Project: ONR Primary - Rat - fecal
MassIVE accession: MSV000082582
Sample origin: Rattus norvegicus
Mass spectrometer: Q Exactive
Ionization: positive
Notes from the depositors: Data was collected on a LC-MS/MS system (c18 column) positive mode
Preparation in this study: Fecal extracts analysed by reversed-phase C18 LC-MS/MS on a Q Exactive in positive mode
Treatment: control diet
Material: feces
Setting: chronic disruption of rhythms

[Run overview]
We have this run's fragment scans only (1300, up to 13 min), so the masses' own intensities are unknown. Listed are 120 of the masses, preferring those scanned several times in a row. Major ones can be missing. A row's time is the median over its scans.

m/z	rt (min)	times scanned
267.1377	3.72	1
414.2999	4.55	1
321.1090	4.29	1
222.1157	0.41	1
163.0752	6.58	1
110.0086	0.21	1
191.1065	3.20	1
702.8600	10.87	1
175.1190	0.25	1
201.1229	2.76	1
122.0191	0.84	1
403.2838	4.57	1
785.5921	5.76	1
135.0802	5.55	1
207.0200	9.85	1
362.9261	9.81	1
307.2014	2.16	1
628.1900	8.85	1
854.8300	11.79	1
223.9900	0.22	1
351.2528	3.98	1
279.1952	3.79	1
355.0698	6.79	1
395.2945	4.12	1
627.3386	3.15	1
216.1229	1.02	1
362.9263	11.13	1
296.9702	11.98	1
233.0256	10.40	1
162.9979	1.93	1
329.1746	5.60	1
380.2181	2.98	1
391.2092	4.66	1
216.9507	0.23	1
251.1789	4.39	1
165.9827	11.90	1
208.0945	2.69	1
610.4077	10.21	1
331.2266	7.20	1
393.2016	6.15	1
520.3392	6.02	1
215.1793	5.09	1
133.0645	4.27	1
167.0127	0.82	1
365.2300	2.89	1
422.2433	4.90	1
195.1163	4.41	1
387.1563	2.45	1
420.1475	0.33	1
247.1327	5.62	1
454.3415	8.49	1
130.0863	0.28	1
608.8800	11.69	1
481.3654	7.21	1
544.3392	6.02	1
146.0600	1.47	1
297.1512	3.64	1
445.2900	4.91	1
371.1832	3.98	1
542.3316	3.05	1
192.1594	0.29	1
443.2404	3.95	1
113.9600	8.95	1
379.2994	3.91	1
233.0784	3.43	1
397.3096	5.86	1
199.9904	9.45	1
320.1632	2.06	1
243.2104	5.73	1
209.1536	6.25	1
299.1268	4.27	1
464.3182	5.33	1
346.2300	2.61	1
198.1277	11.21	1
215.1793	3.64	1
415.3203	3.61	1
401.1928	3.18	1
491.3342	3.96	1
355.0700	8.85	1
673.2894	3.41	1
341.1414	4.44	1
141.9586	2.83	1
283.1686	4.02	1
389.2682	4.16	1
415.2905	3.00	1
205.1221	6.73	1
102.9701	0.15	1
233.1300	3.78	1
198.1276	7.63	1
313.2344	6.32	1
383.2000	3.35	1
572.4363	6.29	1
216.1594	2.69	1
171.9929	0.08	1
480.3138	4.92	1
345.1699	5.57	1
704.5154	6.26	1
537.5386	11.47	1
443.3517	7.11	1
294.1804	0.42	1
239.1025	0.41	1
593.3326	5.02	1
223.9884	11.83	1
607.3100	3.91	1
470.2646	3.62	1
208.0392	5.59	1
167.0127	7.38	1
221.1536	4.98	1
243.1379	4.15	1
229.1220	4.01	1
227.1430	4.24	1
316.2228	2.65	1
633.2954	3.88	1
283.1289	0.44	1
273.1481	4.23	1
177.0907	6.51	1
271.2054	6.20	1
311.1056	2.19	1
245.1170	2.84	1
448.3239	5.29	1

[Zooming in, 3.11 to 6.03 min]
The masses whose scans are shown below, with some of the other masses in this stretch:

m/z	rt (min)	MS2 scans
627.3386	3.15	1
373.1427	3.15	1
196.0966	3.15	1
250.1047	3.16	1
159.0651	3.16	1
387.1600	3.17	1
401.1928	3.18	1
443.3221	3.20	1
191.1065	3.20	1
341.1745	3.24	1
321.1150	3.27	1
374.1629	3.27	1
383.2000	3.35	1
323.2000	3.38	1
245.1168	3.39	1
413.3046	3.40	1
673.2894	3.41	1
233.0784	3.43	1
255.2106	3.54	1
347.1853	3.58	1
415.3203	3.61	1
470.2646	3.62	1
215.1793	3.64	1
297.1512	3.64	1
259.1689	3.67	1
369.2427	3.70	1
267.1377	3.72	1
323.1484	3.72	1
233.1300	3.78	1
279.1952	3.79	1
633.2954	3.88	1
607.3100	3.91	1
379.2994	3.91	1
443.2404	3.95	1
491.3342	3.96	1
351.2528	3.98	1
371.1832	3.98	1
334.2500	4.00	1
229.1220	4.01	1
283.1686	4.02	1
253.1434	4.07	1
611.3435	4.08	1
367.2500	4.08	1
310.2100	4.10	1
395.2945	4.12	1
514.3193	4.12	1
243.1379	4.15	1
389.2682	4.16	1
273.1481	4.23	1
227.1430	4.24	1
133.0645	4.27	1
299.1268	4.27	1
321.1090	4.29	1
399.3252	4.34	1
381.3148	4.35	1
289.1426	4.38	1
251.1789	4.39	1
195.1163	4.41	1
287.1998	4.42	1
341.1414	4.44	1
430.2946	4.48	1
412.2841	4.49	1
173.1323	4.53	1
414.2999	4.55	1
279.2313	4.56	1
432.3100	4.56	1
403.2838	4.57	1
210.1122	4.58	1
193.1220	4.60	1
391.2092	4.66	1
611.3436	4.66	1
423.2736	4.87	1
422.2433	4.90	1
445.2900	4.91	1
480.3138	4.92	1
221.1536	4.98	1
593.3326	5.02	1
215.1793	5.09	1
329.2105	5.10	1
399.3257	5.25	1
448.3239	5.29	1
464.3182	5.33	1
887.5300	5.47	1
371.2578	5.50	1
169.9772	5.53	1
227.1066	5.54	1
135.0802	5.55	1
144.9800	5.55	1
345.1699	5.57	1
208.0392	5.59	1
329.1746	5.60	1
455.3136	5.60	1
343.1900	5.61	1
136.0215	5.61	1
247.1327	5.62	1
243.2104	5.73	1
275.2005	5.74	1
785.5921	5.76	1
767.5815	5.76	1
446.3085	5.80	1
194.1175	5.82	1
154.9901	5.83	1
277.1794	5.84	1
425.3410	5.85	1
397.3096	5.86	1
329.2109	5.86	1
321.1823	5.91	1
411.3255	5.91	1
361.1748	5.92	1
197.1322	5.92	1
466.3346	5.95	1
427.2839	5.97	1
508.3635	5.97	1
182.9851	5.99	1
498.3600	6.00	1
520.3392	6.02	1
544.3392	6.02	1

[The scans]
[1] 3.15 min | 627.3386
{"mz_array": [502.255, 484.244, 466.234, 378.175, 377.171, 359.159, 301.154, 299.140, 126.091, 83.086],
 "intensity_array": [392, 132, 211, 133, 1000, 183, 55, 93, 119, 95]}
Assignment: Best ion formula, uncertain: C33H47N4O8+. Confidence 0.63.
Fragment ions:
  m/z 502.255 C26H36N3O7+
  m/z 484.244 C26H34N3O6+
  m/z 466.234 C26H32N3O5+
  m/z 377.171 C19H25N2O6+
  m/z 359.159 C19H23N2O5+
  m/z 301.154 C17H21N2O3+
  m/z 299.140 C17H19N2O3+
  m/z 126.091 C7H12NO+
  m/z 83.086 C6H11+

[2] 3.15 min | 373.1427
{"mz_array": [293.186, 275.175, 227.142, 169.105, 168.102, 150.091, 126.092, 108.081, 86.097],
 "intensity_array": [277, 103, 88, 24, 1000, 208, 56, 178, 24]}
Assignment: Mass differences fit SO3 to 293.186. By mass alone: 150.091 C9H12NO+, 126.092 C7H12NO+, 108.081 C7H10N+. Ranked ion formulas (unconfirmed): C16H25N2O6S+, score 0.36. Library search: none.

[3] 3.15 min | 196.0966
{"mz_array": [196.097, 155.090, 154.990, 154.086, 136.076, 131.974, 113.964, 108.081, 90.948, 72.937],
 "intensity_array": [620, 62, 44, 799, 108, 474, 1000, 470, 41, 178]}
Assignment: Best ion formula, uncertain: C10H14NO3+.

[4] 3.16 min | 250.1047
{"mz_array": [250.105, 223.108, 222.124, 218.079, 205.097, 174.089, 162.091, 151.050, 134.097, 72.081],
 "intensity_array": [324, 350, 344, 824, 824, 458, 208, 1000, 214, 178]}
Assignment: The ion is C11H17NNaO4+. This scan alone may not settle the call. Much of the strong signal is not assigned to this ion.

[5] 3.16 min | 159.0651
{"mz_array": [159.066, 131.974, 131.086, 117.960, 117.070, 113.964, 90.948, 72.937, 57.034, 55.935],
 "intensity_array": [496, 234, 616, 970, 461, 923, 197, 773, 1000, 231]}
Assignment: Best ion formula, uncertain: C7H11O4+. This scan alone may not settle the call.

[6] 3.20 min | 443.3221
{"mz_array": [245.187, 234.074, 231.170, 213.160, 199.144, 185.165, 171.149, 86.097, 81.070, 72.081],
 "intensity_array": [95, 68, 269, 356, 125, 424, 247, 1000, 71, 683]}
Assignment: Likely formula C22H42N4O5 ([M+H]+, ion C22H43N4O5+). Confidence 0.96. Class: Polypeptides.
Fragment ions:
  m/z 245.187 C12H25N2O3+
  m/z 231.170 C11H23N2O3+
  m/z 213.160 C11H21N2O2+
  m/z 199.144 C10H19N2O2+
  m/z 185.165 C10H21N2O+
  m/z 171.149 C9H19N2O+
  m/z 86.097 C5H12N+
  m/z 81.070 C6H9+
  m/z 72.081 C4H10N+

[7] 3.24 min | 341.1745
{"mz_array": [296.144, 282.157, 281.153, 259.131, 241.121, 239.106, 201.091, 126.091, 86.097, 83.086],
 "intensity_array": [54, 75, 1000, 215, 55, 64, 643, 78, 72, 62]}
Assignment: Best ion formula, uncertain: C21H25O4+. Confidence 0.75.
Structure candidates for C21H24O4 [M+H]+, most likely first:
  COc1ccc2c(c1)OC(C)C1=C2CCC2(C)C1=CCC2OC(C)=O: 0.17
  COc1ccc2c(c1)OCC1=C2CCC2(C)C1=CCCC2OC(C)=O: 0.06
  COc1ccc2c3c1OC1C(OC(C)=O)C=CC4C(C2)C(C)CCC341: 0.05
  something else: 0.72
Fragment ions:
  m/z 281.153 C19H21O2+ (loss of C2H4O2)
  m/z 201.091 C13H13O2+
  m/z 83.086 C6H11+

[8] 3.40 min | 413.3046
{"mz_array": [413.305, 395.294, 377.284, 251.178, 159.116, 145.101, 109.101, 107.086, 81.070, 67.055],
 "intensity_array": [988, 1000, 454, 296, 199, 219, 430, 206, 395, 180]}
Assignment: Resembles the [M+H-H2O]+ spectrum of Ecdysone (CC(C(O)CCC(C)(C)O)C1CCC2(O)C3=CC(=O)C4CC(O)C(O)CC4(C)C3CCC12C, m/z 447.3105); the precursor differs by -H2O2. That gives C27H41O3+. The scaffold is a hypothesis.
Fragment ions:
  m/z 413.305 C27H41O3+ precursor
  m/z 395.294 C27H39O2+ (loss of H2O)
  m/z 377.284 C27H37O+ (loss of 2 H2O)
  m/z 159.116 C12H15+
  m/z 145.101 C11H13+
  m/z 109.101 C8H13+
  m/z 107.086 C8H11+
  m/z 81.070 C6H9+
  m/z 67.055 C5H7+

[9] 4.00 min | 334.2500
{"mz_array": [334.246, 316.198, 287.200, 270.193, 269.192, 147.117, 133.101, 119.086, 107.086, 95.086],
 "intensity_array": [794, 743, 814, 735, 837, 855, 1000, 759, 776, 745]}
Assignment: By mass alone: 147.117 C11H15+, 133.101 C10H13+, 119.086 C9H11+, 107.086 C8H11+, 95.086 C7H11+. Formula: undetermined. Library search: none.

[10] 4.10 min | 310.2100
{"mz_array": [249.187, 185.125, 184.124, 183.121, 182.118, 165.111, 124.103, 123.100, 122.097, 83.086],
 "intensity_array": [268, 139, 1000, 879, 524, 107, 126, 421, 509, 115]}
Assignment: By mass alone: 83.086 C6H11+. Formula: undetermined. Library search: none.

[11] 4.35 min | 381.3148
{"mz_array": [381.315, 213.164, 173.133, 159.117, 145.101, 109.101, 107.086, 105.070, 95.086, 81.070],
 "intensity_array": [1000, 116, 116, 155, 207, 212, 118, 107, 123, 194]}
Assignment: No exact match. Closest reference: 22R-hydroxycholesterol (LMST01010086), CC(C)CCC(O)C(C)C1CCC2C3CC=C4CC(O)CCC4(C)C3CCC12C ([M+H-H2O]+ 385.3465), shifted by -4.0313 (-H4). Ion formula C27H41O+. Treat the relationship as a lead only.
Fragment ions:
  m/z 381.315 C27H41O+ precursor
  m/z 213.164 C16H21+
  m/z 173.133 C13H17+
  m/z 159.117 C12H15+
  m/z 145.101 C11H13+
  m/z 109.101 C8H13+
  m/z 107.086 C8H11+
  m/z 105.070 C8H9+
  m/z 95.086 C7H11+
  m/z 81.070 C6H9+

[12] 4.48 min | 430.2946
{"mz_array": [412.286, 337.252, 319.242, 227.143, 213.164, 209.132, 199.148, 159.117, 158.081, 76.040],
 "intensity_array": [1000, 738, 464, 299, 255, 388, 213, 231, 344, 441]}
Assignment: glycocholic acid, C26H43NO6, [M+H-2H2O]+, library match (level 2). SMILES CC(CCC(=O)NCC(=O)O)C1CCC2C3C(O)CC4CC(O)CCC4(C)C3CC(O)C12C Regioisomers cannot be ruled out by MS2.
Fragment ions:
  m/z 412.286 C26H38NO3+ (loss of H2O)
  m/z 337.252 C24H33O+ (loss of C2H7NO3)
  m/z 319.242 C24H31+
  m/z 227.143 C16H19O+
  m/z 213.164 C16H21+
  m/z 209.132 C16H17+
  m/z 199.148 C15H19+
  m/z 159.117 C12H15+
  m/z 158.081 C7H12NO3+ (*C(C)CCC(=O)NCC(=O)O)
  m/z 76.040 C2H6NO2+

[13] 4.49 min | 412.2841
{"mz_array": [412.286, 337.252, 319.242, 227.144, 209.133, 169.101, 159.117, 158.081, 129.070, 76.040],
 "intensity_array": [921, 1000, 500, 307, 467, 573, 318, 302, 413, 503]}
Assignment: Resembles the [M+H-2H2O]+ spectrum of glycodeoxycholic acid (CC(CCC(=O)NCC(=O)O)C1CCC2C3CCC4CC(O)CCC4(C)C3CC(O)C12C, m/z 414.3003); the precursor differs by -H2. That gives C26H38NO3+. Treat the relationship as a lead only.
Fragment ions:
  m/z 412.286 C26H38NO3+ precursor
  m/z 337.252 C24H33O+ (loss of C2H5NO2)
  m/z 319.242 C24H31+ (loss of C2H7NO3)
  m/z 227.144 C16H19O+
  m/z 209.133 C16H17+
  m/z 169.101 C13H13+
  m/z 159.117 C12H15+
  m/z 158.081 C7H12NO3+
  m/z 129.070 C10H9+
  m/z 76.040 C2H6NO2+

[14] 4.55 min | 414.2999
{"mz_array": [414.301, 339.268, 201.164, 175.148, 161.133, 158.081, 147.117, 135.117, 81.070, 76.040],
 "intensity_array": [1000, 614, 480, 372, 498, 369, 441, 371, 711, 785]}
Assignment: The ion is C26H40NO3+. Confidence 1.00. Class: Steroids and steroid derivatives.
Fragment ions:
  m/z 414.301 C26H40NO3+ precursor
  m/z 339.268 C24H35O+ (loss of C2H5NO2)
  m/z 201.164 C15H21+
  m/z 175.148 C13H19+
  m/z 161.133 C12H17+
  m/z 158.081 C7H12NO3+
  m/z 147.117 C11H15+
  m/z 135.117 C10H15+
  m/z 81.070 C6H9+
  m/z 76.040 C2H6NO2+

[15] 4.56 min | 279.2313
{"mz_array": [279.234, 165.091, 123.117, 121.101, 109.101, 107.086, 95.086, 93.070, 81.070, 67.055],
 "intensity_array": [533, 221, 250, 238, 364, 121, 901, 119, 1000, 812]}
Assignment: Level 3: C18H30O2 | [M+H]+ | FA 18:3 or isomer. Double-bond position and branching are not determined.
Fragment ions:
  m/z 279.234 C18H31O2+ precursor
  m/z 123.117 C9H15+
  m/z 121.101 C9H13+
  m/z 109.101 C8H13+
  m/z 95.086 C7H11+
  m/z 93.070 C7H9+
  m/z 81.070 C6H9+
  m/z 67.055 C5H7+

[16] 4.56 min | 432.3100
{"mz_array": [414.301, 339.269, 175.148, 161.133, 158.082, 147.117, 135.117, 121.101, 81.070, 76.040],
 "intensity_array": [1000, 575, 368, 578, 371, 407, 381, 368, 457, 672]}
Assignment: Putatively Glycoursodeoxycholic acid (C26H43NO5, [M+H-H2O]+): CC(CCC(=O)NCC(=O)O)C1CCC2C3C(O)CC4CC(O)CCC4(C)C3CCC12C.
Fragment ions:
  m/z 414.301 C26H40NO3+ (loss of H2O)
  m/z 339.269 C24H35O+ (loss of C2H7NO3)
  m/z 175.148 C13H19+
  m/z 161.133 C12H17+
  m/z 158.082 C7H12NO3+ (*C(C)CCC(=O)NCC(=O)O)
  m/z 147.117 C11H15+
  m/z 135.117 C10H15+
  m/z 121.101 C9H13+
  m/z 81.070 C6H9+
  m/z 76.040 C2H6NO2+

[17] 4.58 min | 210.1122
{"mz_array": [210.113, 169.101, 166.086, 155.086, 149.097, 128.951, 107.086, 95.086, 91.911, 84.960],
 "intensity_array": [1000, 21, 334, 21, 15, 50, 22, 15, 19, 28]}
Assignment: Best ion formula, uncertain: C11H16NO3+. Confidence 0.81.
Fragment ions:
  m/z 210.113 C11H16NO3+ precursor
  m/z 166.086 C9H12NO2+ (loss of C2H4O)
  m/z 149.097 C10H13O+ (loss of CH3NO2)
  m/z 107.086 C8H11+
  m/z 95.086 C7H11+

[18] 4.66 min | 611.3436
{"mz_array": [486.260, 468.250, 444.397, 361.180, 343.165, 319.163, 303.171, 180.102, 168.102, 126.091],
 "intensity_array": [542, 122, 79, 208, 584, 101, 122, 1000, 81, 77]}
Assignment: Likely formula C33H46N4O7 ([M+H]+, ion C33H47N4O7+). Confidence 0.93.
Fragment ions:
  m/z 486.260 C26H36N3O6+
  m/z 468.250 C26H34N3O5+
  m/z 361.180 C24H25O3+
  m/z 343.165 C19H23N2O4+
  m/z 303.171 C17H23N2O3+
  m/z 180.102 C10H14NO2+
  m/z 168.102 C9H14NO2+
  m/z 126.091 C7H12NO+

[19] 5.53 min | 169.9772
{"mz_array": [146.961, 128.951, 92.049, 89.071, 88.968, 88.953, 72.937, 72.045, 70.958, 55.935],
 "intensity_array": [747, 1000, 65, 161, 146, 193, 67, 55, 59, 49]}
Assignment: Reads as inorganic or metal-containing ion. Confidence 0.80.

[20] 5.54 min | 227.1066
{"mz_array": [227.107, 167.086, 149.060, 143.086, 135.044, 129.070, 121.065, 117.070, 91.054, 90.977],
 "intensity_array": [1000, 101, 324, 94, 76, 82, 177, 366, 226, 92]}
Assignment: [M+H]+ of C15H14O2; best candidate, uncertain: Pinosylvin methyl ether, COc1cc(O)cc(C=Cc2ccccc2)c1. Confidence 0.65. Class: Stilbenes.
Structure candidates for C15H14O2 [M+H]+, most likely first:
  Pinosylvin methyl ether, COc1cc(O)cc(C=Cc2ccccc2)c1: 0.65
  C=C1C(OC)=CC(=O)C1C=Cc1ccccc1: 0.04
  5-methoxy-2-[(E)-2-phenylethenyl]phenol, COc1ccc(C=Cc2ccccc2)c(O)c1: 0.03
  something else: 0.28
Fragment ions:
  m/z 227.107 C15H15O2+ precursor
  m/z 167.086 C13H11+ (loss of C2H4O2)
  m/z 149.060 C9H9O2+ (loss of C6H6)
  m/z 143.086 C11H11+ (loss of C4H4O2)
  m/z 135.044 C8H7O2+ (loss of C7H8)
  m/z 129.070 C10H9+ (loss of C5H6O2)
  m/z 121.065 C8H9O+
  m/z 117.070 C9H9+
  m/z 91.054 C7H7+

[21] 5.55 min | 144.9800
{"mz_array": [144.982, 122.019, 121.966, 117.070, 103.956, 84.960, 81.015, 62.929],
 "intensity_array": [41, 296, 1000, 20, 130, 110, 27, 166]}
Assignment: Reads as inorganic or metal-containing ion. Confidence 0.80.

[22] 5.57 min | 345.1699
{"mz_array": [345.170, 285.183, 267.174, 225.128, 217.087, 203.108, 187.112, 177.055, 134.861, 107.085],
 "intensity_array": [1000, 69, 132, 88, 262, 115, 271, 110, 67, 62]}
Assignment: Best ion formula, uncertain: C20H25O5+. Confidence 0.86.
Fragment ions:
  m/z 345.170 C20H25O5+ precursor
  m/z 267.174 C19H23O+ (loss of CH2O4)
  m/z 225.128 C16H17O+
  m/z 217.087 C13H13O3+
  m/z 203.108 C13H15O2+
  m/z 187.112 C13H15O+
  m/z 177.055 C10H9O3+
  m/z 107.085 C8H11+

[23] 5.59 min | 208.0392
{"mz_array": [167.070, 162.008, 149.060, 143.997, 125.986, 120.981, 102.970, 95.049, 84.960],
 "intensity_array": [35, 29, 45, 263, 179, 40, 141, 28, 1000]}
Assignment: Reads as inorganic or metal-containing ion. Confidence 0.80.

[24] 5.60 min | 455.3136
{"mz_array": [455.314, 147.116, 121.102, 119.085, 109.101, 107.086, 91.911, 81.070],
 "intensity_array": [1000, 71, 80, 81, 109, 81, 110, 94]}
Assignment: Best ion formula, uncertain: C27H44NaO4+. Confidence 0.70.
Structure candidates for C27H44O4 [M+Na]+, most likely first:
  Calcitetrol, C=C1C(=CC=C2CCCC3(C)C2CCC3C(C)CCC(O)C(C)(C)O)CC(O)CC1O: 0.25
  1alpha,23S,25-trihydroxycholecalciferol, C=C1C(=CC=C2CCCC3(C)C2CCC3C(C)CC(O)CC(C)(C)O)CC(O)CC1O: 0.06
  1-alpha-25,26-dihydroxy-vitamin D3, C=C1C(=CC=C2CCCC3(C)C2CCC3C(C)CCCC(C)(O)CO)CC(O)CC1O: 0.03
  something else: 0.66
Fragment ions:
  m/z 455.314 C27H44NaO4+ precursor
  m/z 147.116 C11H15+
  m/z 121.102 C9H13+
  m/z 119.085 C9H11+
  m/z 109.101 C8H13+
  m/z 107.086 C8H11+
  m/z 81.070 C6H9+

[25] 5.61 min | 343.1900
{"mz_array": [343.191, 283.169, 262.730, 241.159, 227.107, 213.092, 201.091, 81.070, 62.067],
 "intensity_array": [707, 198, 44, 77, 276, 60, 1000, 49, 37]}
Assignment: The ion is C21H27O4+. Confidence 1.00.
Fragment ions:
  m/z 343.191 C21H27O4+ precursor
  m/z 283.169 C19H23O2+ (loss of C2H4O2)
  m/z 241.159 C17H21O+
  m/z 227.107 C15H15O2+
  m/z 213.092 C14H13O2+
  m/z 201.091 C13H13O2+
  m/z 81.070 C6H9+

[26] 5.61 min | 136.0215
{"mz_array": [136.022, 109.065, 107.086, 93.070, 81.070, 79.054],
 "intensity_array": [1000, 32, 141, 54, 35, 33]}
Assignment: Best ion formula, uncertain: C7H6NS+.

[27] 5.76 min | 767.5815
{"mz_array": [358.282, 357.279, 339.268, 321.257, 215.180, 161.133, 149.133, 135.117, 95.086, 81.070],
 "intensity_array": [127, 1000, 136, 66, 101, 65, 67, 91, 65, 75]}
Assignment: Tentatively CC(CCC(=O)OC1CCC2(C)C(CCC3C2CC(O)C2(C)C(C(C)CCC(=O)O)CCC32)C1)C1CCC2C3CCC4CC(O)CCC4(C)C3CC(O)C12C or a related isomer (C48H78O7, [M+H]+). Confidence 0.51.
Fragment ions:
  m/z 357.279 C24H37O2+
  m/z 339.268 C24H35O+
  m/z 321.257 C24H33+
  m/z 215.180 C16H23+
  m/z 161.133 C12H17+
  m/z 149.133 C11H17+
  m/z 135.117 C10H15+
  m/z 95.086 C7H11+
  m/z 81.070 C6H9+

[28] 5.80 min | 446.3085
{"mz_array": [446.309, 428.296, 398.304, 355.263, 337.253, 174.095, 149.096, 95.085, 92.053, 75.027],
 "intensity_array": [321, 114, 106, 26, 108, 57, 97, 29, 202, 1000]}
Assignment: Best ion formula, uncertain: C27H44NO2S+. Confidence 0.51.
Structure candidates for C27H45NO3S [M+H-H2O]+, most likely first:
  CSCCNC(=O)CCC(C)C1CCC2C3C(=O)CC4CC(O)CCC4(C)C3CCC12C (in silico): 0.14
  something else: 0.86
Fragment ions:
  m/z 446.309 C27H44NO2S+ precursor
  m/z 398.304 C26H40NO2+ (loss of CH4S)
  m/z 337.253 C24H33O+
  m/z 174.095 C8H16NOS+
  m/z 149.096 C10H13O+
  m/z 92.053 C3H10NS+
  m/z 75.027 C3H7S+

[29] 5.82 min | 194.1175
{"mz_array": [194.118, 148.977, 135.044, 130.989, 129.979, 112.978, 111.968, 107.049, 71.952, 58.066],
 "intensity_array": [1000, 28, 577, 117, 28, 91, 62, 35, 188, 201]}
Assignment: Likely formula C11H16NO2 ([M]+, ion C11H16NO2+). Confidence 0.81.
Structure candidates for C11H16NO2 [M]+, most likely first:
  (4-carboxyphenyl)methyl-trimethylazanium, C[N+](C)(C)Cc1ccc(C(=O)O)cc1: 0.48
  (3-carboxyphenyl)methyl-trimethylazanium, C[N+](C)(C)Cc1cccc(C(=O)O)c1: 0.03
  something else: 0.49
Fragment ions:
  m/z 194.118 C11H16NO2+ precursor
  m/z 135.044 C8H7O2+ (loss of C3H9N)
  m/z 107.049 C7H7O+ (loss of C4H9NO)
  m/z 58.066 C3H8N+

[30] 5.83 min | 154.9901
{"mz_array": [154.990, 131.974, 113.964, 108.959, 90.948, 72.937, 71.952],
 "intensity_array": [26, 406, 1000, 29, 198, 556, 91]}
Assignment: Reads as inorganic or metal-containing ion. Confidence 0.80.

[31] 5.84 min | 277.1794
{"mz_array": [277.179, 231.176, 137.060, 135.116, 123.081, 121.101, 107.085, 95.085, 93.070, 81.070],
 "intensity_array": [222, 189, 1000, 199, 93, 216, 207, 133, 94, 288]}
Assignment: The ion is C17H25O3+. This scan alone may not settle the call. Confidence 0.95.
Fragment ions:
  m/z 277.179 C17H25O3+ precursor
  m/z 137.060 C8H9O2+
  m/z 135.116 C10H15+
  m/z 123.081 C8H11O+
  m/z 121.101 C9H13+
  m/z 107.085 C8H11+
  m/z 95.085 C7H11+
  m/z 93.070 C7H9+
  m/z 81.070 C6H9+

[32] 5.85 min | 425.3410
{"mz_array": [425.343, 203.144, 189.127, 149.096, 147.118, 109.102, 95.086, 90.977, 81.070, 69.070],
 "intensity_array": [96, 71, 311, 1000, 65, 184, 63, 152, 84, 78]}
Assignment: Likely formula C29H44O2 ([M+H]+, ion C29H45O2+). Confidence 0.84.
Structure candidates for C29H44O2 [M+H]+, most likely first:
  alpha-Tocotrienol, CC(C)=CCCC(C)=CCCC(C)=CCCC1(C)CCc2c(C)c(O)c(C)c(C)c2O1: 0.50
  CC(=CCCC(C)=CCCC(C)=CCCC1(C)CCc2c(C)cc(C)c(C)c2O1)CO (in silico): 0.04
  something else: 0.46
Fragment ions:
  m/z 425.343 C29H45O2+ precursor
  m/z 203.144 C14H19O+
  m/z 189.127 C13H17O+
  m/z 149.096 C10H13O+
  m/z 147.118 C11H15+
  m/z 109.102 C8H13+
  m/z 95.086 C7H11+
  m/z 81.070 C6H9+
  m/z 69.070 C5H9+

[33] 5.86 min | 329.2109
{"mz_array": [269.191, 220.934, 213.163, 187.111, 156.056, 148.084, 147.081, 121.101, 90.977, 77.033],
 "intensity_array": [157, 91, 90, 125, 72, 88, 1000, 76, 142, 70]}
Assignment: Mass differences fit C2H4O2 to 269.191. Ranked ion formulas (unconfirmed): C21H29O3+, score 0.74. Under C21H29O3+: fragment formulas: 269.191 C19H25O+, 187.111 C13H15O+, 147.081 C10H11O+, 121.101 C9H13+. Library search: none.

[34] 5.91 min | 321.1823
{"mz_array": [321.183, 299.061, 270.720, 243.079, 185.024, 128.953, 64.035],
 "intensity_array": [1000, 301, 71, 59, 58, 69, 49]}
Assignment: The ion is C20H26NaO2+. This ion alone may not settle the call.

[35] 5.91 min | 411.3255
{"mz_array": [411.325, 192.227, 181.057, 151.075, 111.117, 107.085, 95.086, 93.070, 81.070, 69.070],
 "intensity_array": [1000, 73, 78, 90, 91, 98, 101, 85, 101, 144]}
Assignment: Best ion formula, uncertain: C28H43O2+. Confidence 0.74.
Fragment ions:
  m/z 411.325 C28H43O2+ precursor
  m/z 151.075 C9H11O2+
  m/z 111.117 C8H15+
  m/z 107.085 C8H11+
  m/z 95.086 C7H11+
  m/z 93.070 C7H9+
  m/z 81.070 C6H9+
  m/z 69.070 C5H9+

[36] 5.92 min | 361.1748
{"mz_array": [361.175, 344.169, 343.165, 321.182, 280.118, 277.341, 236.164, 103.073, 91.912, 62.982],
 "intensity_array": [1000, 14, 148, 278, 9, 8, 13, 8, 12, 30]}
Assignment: Mass differences fit H2O to 343.165. Ranked ion formulas (unconfirmed): C19H25N2O5+, score 0.77. Top candidate: [M+H]+ of C19H24N2O5. Under C19H25N2O5+: assigned product ions: 343.165 C19H23N2O4+, 236.164 C14H22NO2+. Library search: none.

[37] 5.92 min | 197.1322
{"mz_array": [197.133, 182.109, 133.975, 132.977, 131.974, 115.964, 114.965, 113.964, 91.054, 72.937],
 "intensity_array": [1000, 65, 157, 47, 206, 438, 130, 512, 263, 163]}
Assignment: Best ion formula, uncertain: C15H17+. This scan alone may not settle the call. Much of the strong signal is not assigned to this ion.

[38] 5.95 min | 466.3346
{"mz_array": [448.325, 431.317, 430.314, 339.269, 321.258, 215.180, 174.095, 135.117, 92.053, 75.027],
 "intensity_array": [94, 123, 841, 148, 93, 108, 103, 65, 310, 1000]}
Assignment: Tentatively CSCCNC(=O)CCC(C)C1CCC2C3CCC4CC(O)CCC4(C)C3CC(O)C12C or a related isomer (C27H47NO3S, [M+H]+). Confidence 0.52.
Structure candidates for C27H47NO3S [M+H]+, most likely first:
  CSCCNC(=O)CCC(C)C1CCC2C3CCC4CC(O)CCC4(C)C3CC(O)C12C: 0.30
  CSCCNC(=O)CCC(C)C1CCC2C3C(O)CC4CC(O)CCC4(C)C3CCC12C: 0.19
  something else: 0.51
Fragment ions:
  m/z 448.325 C27H46NO2S+ (loss of H2O)
  m/z 430.314 C27H44NOS+ (loss of 2 H2O)
  m/z 339.269 C24H35O+
  m/z 321.258 C24H33+
  m/z 215.180 C16H23+
  m/z 174.095 C8H16NOS+
  m/z 135.117 C10H15+
  m/z 92.053 C3H10NS+
  m/z 75.027 C3H7S+

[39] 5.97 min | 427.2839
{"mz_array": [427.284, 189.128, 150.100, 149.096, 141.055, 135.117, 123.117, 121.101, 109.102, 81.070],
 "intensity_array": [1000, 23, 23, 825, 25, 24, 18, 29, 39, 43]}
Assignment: Best ion formula, uncertain: C27H39O4+. Confidence 0.73.
Fragment ions:
  m/z 427.284 C27H39O4+ precursor
  m/z 149.096 C10H13O+
  m/z 109.102 C8H13+
  m/z 81.070 C6H9+

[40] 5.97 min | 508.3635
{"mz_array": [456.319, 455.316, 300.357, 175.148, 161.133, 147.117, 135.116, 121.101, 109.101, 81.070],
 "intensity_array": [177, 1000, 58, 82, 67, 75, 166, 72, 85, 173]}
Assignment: Best ion formula, uncertain: C29H50NO6+. Confidence 0.76.
Fragment ions:
  m/z 455.316 C29H43O4+ (loss of 2 H2O + NH3)
  m/z 175.148 C13H19+
  m/z 161.133 C12H17+
  m/z 147.117 C11H15+
  m/z 135.116 C10H15+
  m/z 121.101 C9H13+
  m/z 109.101 C8H13+
  m/z 81.070 C6H9+

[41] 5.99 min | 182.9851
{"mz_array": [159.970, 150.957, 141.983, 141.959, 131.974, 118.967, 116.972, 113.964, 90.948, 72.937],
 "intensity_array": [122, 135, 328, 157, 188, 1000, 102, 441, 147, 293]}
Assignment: Reads as inorganic or metal-containing ion. Confidence 0.80.

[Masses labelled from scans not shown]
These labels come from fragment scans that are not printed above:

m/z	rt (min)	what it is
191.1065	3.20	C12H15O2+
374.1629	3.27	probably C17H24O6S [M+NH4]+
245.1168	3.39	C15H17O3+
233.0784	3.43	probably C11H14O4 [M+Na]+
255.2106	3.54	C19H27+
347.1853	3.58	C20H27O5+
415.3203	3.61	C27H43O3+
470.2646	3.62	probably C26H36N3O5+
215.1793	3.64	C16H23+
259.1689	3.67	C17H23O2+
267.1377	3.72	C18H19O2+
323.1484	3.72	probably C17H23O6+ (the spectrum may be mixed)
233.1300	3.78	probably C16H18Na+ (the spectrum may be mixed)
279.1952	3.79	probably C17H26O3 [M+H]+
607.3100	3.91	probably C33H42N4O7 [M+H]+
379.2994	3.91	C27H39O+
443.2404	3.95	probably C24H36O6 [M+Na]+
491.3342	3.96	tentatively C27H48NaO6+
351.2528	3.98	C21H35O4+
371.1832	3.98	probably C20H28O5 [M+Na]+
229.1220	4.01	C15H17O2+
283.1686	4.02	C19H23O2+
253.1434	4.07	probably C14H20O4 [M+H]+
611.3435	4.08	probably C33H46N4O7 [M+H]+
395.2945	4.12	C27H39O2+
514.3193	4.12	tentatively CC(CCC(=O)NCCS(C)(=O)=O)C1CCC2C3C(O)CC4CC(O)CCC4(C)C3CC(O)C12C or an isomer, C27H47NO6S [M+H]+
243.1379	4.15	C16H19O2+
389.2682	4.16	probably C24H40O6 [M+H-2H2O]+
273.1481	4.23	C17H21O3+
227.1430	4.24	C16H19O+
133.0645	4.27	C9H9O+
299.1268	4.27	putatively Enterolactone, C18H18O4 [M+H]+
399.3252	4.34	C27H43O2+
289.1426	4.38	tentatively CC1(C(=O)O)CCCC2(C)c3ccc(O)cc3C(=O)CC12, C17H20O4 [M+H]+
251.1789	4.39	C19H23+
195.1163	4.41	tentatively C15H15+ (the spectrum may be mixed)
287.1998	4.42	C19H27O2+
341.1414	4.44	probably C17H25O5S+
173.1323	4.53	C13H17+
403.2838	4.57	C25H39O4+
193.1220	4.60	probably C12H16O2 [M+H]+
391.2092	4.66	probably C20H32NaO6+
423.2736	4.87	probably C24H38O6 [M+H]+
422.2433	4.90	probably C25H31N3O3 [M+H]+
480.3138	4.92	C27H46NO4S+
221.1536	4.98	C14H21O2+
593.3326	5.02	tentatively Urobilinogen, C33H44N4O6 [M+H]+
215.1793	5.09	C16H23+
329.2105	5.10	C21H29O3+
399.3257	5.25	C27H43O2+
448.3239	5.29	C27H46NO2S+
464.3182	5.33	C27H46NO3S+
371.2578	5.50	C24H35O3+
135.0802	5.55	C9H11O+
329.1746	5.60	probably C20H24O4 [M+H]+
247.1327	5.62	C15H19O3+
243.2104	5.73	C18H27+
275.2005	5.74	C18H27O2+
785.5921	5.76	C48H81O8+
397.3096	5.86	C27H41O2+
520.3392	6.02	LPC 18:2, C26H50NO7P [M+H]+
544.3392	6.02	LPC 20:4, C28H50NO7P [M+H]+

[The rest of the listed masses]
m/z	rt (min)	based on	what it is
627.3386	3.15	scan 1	tentatively C33H47N4O8+
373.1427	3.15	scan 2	unknown
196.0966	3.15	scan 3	tentatively C10H14NO3+
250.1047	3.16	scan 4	probably C11H17NNaO4+ (the spectrum may be mixed)
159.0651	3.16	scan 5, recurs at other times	tentatively C7H11O4+ (perhaps background, or a peak's tail)
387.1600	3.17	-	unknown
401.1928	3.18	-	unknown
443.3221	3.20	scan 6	probably C22H42N4O5 [M+H]+
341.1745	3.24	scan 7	tentatively C21H25O4+
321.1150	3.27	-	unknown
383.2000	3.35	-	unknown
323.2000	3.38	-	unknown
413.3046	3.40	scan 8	C27H41O3+
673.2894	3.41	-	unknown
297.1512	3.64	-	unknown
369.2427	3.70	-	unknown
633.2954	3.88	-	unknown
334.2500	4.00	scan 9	unknown
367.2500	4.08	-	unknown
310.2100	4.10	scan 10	unknown
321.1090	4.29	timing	probably [M+Na]+ of the molecule that gives 299.1268 (putatively Enterolactone)
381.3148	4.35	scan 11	C27H41O+
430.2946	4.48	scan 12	putatively glycocholic acid, C26H43NO6 [M+H-2H2O]+
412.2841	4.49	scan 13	C26H38NO3+
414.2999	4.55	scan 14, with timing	probably [M+H-2H2O]+ of the molecule that gives 432.3100 (putatively Glycoursodeoxycholic acid)
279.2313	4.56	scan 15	tentatively FA 18:3 or an isomer, C18H30O2 [M+H]+
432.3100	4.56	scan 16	putatively Glycoursodeoxycholic acid, C26H43NO5 [M+H-H2O]+
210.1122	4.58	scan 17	tentatively C11H16NO3+
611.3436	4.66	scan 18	probably C33H46N4O7 [M+H]+
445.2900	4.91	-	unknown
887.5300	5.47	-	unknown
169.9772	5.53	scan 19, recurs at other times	probably an inorganic or metal-containing ion (perhaps background, or a peak's tail)
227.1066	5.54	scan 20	tentatively Pinosylvin methyl ether, C15H14O2 [M+H]+
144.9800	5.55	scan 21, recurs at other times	probably an inorganic or metal-containing ion (perhaps background, or a peak's tail)
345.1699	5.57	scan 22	tentatively C20H25O5+
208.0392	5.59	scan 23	probably an inorganic or metal-containing ion
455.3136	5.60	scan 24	tentatively C27H44NaO4+
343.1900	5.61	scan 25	C21H27O4+
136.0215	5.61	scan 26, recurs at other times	tentatively C7H6NS+ (perhaps background, or a peak's tail)
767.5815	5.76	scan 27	tentatively CC(CCC(=O)OC1CCC2(C)C(CCC3C2CC(O)C2(C)C(C(C)CCC(=O)O)CCC32)C1)C1CCC2C3CCC4CC(O)CCC4(C)C3CC(O)C12C or an isomer, C48H78O7 [M+H]+
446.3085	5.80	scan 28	tentatively C27H44NO2S+
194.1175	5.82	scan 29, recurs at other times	probably C11H16NO2 [M]+ (perhaps background, or a peak's tail)
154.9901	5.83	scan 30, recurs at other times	probably an inorganic or metal-containing ion (perhaps background, or a peak's tail)
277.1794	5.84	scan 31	probably C17H25O3+
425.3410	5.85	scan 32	probably C29H44O2 [M+H]+
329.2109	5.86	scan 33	unknown
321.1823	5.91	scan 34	probably C20H26NaO2+
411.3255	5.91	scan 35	tentatively C28H43O2+
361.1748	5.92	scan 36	unknown
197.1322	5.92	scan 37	tentatively C15H17+ (the spectrum may be mixed)
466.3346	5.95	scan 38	tentatively CSCCNC(=O)CCC(C)C1CCC2C3CCC4CC(O)CCC4(C)C3CC(O)C12C or an isomer, C27H47NO3S [M+H]+
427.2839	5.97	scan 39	tentatively C27H39O4+
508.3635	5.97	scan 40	tentatively C29H50NO6+
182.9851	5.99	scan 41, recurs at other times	probably an inorganic or metal-containing ion (perhaps background, or a peak's tail)
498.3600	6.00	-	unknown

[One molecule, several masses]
- At 4.27 min, 2 masses probably come from one molecule, putatively Enterolactone (C18H18O4): 299.1268 [M+H]+ and 321.1090 [M+Na]+.
- At 4.56 min, 2 masses probably come from one molecule, putatively Glycoursodeoxycholic acid (C26H43NO5): 432.3100 [M+H-H2O]+ and 414.2999 [M+H-2H2O]+.